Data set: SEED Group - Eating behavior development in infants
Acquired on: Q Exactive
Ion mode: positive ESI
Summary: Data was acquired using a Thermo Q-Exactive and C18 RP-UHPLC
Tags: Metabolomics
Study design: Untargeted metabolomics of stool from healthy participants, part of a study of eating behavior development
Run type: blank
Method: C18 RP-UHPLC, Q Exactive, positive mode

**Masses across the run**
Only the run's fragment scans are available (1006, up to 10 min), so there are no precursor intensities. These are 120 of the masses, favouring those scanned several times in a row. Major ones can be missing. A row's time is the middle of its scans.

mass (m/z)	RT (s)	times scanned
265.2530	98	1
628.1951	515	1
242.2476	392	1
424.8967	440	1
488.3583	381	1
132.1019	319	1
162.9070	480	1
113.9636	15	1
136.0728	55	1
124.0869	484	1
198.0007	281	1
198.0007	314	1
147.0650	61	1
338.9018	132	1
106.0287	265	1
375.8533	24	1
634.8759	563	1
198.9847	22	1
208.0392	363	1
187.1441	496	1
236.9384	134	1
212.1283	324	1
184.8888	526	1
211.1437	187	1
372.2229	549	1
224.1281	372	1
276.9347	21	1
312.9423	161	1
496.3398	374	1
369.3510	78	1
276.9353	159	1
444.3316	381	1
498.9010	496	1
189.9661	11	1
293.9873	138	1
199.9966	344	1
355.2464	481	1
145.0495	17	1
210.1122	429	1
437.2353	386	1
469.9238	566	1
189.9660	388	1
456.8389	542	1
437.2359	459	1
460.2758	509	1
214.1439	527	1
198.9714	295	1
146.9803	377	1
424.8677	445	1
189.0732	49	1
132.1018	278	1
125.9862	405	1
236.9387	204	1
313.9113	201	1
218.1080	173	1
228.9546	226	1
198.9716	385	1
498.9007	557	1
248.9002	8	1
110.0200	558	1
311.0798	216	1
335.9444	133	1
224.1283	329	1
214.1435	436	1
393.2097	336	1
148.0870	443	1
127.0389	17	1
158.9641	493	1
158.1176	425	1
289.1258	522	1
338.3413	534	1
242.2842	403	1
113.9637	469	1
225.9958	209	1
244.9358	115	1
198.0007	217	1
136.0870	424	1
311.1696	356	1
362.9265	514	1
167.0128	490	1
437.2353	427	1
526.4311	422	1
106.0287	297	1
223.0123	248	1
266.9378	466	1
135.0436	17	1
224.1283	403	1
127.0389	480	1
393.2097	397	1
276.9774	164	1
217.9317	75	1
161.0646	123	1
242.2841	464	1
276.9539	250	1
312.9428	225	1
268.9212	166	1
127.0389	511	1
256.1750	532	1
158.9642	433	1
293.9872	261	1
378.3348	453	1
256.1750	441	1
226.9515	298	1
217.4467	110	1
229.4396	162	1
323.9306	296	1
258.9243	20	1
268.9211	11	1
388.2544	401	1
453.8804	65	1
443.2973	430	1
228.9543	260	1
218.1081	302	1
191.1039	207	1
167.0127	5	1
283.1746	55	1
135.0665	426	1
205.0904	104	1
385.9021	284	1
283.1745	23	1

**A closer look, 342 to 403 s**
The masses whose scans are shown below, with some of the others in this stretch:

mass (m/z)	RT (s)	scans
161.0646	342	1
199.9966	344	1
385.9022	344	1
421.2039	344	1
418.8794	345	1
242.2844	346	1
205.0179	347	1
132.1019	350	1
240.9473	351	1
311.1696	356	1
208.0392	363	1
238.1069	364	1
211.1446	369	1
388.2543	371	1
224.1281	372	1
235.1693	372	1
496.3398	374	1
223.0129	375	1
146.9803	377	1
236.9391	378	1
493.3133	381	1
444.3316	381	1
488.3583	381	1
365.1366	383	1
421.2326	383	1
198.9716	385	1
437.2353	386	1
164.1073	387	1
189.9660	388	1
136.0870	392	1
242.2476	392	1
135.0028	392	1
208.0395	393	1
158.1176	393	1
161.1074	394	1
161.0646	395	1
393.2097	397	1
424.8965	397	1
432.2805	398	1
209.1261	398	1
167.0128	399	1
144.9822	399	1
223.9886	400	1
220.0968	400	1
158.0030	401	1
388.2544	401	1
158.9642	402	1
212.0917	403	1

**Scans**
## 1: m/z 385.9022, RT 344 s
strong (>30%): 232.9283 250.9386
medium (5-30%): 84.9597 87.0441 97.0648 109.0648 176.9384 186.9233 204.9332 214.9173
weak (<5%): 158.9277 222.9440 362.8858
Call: Reads as inorganic or metal-containing ion.

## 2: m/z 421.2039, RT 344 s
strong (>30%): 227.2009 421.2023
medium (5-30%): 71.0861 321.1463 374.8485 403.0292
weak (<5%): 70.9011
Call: Likely formula C17H34O10 ([M+Na]+, ion C17H34NaO10+). Another ion of the same compound would help confirm this.
Fragment ions: 421.2023: C17H34NaO10+ precursor; 227.2009: C14H27O2+ (C3H7NaO8 lost); 71.0861: C5H11+

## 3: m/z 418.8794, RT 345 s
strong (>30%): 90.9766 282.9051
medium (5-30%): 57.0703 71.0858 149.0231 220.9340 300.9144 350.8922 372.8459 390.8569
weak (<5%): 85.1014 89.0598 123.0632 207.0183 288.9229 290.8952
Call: Reads as inorganic or metal-containing ion.

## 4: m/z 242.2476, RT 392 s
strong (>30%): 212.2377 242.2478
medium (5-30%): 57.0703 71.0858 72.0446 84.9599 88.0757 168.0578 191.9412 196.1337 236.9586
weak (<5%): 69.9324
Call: Likely formula C15H31NO ([M+H]+, ion C15H32NO+).
Fragment ions: 242.2478: C15H32NO+ precursor; 212.2377: C14H30N+ (CH2O lost); 88.0757: C4H10NO+ (C11H22 lost); 72.0446: C3H6NO+ (C12H26 lost); 71.0858: C5H11+ (C10H21NO lost); 57.0703: C4H9+ (C11H23NO lost)

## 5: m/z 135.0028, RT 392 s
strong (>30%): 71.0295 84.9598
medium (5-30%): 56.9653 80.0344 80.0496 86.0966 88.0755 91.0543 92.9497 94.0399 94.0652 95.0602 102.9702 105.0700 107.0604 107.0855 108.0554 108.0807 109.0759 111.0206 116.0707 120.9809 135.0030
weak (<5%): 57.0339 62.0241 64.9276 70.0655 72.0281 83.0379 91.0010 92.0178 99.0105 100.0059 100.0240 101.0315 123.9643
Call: No annotation.

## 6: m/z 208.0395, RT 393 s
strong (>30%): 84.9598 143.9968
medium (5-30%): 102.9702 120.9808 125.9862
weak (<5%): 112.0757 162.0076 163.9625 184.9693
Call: Likely calcium adduct ion: CaC7H10N3O2+.

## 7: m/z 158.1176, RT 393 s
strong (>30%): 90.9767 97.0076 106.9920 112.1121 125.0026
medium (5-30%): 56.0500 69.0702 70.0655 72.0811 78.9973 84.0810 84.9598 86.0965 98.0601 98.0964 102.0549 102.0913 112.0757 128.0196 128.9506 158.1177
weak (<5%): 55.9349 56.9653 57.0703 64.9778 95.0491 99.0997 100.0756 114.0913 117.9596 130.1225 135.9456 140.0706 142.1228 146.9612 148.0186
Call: Likely formula C8H15NO2 ([M+H]+, ion C8H16NO2+). Much of the strong signal is not assigned to this ion.

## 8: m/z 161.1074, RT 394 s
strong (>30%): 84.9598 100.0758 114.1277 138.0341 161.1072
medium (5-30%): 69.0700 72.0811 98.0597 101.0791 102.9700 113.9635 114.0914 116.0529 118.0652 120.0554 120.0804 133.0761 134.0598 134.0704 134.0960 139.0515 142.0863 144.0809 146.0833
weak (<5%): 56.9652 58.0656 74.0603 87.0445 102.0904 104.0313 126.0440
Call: Best ion formula, uncertain: C10H13N2+. This spectrum alone may not be enough to confirm it.

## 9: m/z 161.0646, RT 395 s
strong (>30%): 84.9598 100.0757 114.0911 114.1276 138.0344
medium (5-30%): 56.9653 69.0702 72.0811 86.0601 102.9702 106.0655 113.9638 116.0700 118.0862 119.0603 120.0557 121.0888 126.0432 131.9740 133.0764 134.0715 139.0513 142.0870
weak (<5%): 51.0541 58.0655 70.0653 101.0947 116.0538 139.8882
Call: Fragments with one fitting formula: 69.0702 C5H9+.

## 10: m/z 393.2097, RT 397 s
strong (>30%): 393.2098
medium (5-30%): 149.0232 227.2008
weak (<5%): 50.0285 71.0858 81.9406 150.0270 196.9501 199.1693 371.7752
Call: Likely Octaethylene glycol, OCCOCCOCCOCCOCCOCCOCCOCCO (C16H34O9, [M+Na]+). Class: Organooxygen compounds. Another ion of the same compound would help confirm this.
Fragment ions: 393.2098: C16H34NaO9+ precursor; 227.2008: C14H27O2+; 199.1693: C12H23O2+; 149.0232: C8H5O3+; 71.0858: C5H11+

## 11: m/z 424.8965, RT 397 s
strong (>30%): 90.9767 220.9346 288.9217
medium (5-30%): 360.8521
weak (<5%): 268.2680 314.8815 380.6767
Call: Reads as inorganic or metal-containing ion. This scan alone may not settle the call.

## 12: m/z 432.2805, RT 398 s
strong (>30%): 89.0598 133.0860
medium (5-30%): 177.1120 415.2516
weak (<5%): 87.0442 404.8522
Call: Likely Nonaethylene glycol, OCCOCCOCCOCCOCCOCCOCCOCCOCCO (C18H38O10, [M+NH4]+).
Fragment ions: 415.2516: C18H39O10+ (NH3 lost); 177.1120: C8H17O4+ (piece *CCOCCOCCOCCO); 133.0860: C6H13O3+ (piece *CCOCCOCCO); 89.0598: C4H9O2+ (piece *CCOCCO)
Possible structures for C18H38O10 [M+NH4]+ (probability): Nonaethylene glycol, OCCOCCOCCOCCOCCOCCOCCOCCOCCO: 0.88; other: 0.12

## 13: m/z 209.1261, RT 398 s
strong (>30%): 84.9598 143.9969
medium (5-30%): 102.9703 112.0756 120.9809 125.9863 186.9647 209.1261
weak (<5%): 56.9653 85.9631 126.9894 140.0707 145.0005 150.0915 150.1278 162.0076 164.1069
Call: Ion formula C9H18N2NaO2+; adduct and structure open. Another ion of the same compound would help confirm this. Much of the strong signal is not assigned to this ion.

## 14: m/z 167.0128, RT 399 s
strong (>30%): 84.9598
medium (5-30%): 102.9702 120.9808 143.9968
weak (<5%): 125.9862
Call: Reads as inorganic or metal-containing ion.

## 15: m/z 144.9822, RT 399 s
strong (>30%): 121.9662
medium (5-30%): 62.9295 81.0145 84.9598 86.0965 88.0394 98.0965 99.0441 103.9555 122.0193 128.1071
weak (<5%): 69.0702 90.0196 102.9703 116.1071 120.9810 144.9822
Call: Reads as inorganic or metal-containing ion.

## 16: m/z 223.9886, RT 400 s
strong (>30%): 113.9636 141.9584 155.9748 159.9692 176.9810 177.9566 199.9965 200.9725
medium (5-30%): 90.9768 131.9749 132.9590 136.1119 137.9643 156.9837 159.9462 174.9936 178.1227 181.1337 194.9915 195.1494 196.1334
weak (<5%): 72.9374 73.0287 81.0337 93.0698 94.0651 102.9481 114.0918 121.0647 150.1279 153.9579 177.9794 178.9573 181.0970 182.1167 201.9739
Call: Reads as inorganic or metal-containing ion.

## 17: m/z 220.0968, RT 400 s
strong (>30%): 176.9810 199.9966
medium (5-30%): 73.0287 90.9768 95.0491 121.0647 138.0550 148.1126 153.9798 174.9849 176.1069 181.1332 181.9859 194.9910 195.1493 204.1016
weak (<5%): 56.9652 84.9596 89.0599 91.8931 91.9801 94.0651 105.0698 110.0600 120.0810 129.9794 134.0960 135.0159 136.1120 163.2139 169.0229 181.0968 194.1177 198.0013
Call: Best ion formula, uncertain: C12H14NO3+. Another ion of the same compound would help confirm this. Much of the strong signal is not assigned to this ion.

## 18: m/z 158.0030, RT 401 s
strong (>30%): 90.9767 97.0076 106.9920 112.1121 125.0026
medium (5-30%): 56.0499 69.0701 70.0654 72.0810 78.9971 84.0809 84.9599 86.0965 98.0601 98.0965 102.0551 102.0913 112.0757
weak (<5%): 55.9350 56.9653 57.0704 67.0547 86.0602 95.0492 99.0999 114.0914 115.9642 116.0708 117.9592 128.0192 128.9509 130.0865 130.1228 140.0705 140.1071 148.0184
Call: No annotation.

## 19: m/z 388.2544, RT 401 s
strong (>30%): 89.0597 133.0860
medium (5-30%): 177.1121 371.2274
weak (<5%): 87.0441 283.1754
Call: Comes out with scan 10, and together they fit one molecule, C16H34O9, as [M+Na]+ there and [M+NH4]+ here. [M+NH4]+ of C16H34O9: Octaethylene glycol, OCCOCCOCCOCCOCCOCCOCCOCCO.
Fragment ions: 371.2274: C16H35O9+ (NH3 lost); 283.1754: C12H27O7+ (piece *OCCOCCOCCOCCOCCOCCO); 177.1121: C8H17O4+ (piece *CCOCCOCCOCCO); 133.0860: C6H13O3+ (piece *CCOCCOCCO); 89.0597: C4H9O2+ (piece *CCOCCO); 87.0441: C4H7O2+
Possible structures for C16H34O9 [M+NH4]+ (probability): Octaethylene glycol, OCCOCCOCCOCCOCCOCCOCCOCCO: 0.90; other: 0.10

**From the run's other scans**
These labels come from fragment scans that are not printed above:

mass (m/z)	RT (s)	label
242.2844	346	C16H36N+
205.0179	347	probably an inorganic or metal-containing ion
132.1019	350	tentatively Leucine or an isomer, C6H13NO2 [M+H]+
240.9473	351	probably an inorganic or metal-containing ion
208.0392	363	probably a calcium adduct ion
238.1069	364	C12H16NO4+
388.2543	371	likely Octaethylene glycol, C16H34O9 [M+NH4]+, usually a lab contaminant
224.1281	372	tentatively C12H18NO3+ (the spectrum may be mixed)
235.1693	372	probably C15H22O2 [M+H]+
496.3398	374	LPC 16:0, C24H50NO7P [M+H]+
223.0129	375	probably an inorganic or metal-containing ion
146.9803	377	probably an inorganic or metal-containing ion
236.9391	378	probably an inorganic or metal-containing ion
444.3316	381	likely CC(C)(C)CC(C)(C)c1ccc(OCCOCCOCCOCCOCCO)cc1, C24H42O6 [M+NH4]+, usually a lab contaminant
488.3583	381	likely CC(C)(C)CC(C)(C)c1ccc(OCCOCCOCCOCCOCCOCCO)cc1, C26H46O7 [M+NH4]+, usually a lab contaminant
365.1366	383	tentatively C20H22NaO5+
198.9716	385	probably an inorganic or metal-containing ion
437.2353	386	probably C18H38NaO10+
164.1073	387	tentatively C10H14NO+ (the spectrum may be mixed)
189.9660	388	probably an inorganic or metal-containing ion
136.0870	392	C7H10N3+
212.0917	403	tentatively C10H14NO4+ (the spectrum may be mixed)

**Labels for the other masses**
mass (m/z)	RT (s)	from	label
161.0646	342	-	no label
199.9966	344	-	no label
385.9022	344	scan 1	probably an inorganic or metal-containing ion
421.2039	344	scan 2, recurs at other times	probably C17H34O10 [M+Na]+ (perhaps background, or a peak's tail)
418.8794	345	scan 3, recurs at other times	probably an inorganic or metal-containing ion (perhaps background, or a peak's tail)
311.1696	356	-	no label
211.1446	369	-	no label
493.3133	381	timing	probably [M+Na]+ of the molecule that gives 488.3583 (C26H46O7), usually a lab contaminant
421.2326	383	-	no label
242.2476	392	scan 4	probably C15H31NO [M+H]+
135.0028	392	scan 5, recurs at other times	no label (perhaps background, or a peak's tail)
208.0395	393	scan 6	probably a calcium adduct ion
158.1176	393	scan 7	probably C8H15NO2 [M+H]+ (the spectrum may be mixed)
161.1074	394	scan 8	tentatively C10H13N2+
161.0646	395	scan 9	no label
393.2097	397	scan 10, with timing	probably [M+Na]+ of the molecule that gives 388.2544 (Octaethylene glycol), usually a lab contaminant
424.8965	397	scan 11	probably an inorganic or metal-containing ion
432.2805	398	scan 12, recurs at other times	likely Nonaethylene glycol, C18H38O10 [M+NH4]+, usually a lab contaminant (perhaps background, or a peak's tail)
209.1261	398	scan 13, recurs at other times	probably C9H18N2NaO2+ (the spectrum may be mixed) (perhaps background, or a peak's tail)
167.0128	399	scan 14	probably an inorganic or metal-containing ion
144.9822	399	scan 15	probably an inorganic or metal-containing ion
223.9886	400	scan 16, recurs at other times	probably an inorganic or metal-containing ion (perhaps background, or a peak's tail)
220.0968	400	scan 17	tentatively C12H14NO3+ (the spectrum may be mixed)
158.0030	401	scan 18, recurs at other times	no label (perhaps background, or a peak's tail)
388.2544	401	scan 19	Octaethylene glycol, C16H34O9 [M+NH4]+, usually a lab contaminant
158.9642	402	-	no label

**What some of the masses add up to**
- At 381 s, 2 masses probably come from one molecule, likely CC(C)(C)CC(C)(C)c1ccc(OCCOCCOCCOCCOCCOCCO)cc1 (C26H46O7), usually a lab contaminant: 488.3583 [M+NH4]+ and 493.3133 [M+Na]+.
- At 401 s, 2 masses probably come from one molecule, Octaethylene glycol (C16H34O9), usually a lab contaminant: 388.2544 [M+NH4]+ and 393.2097 [M+Na]+.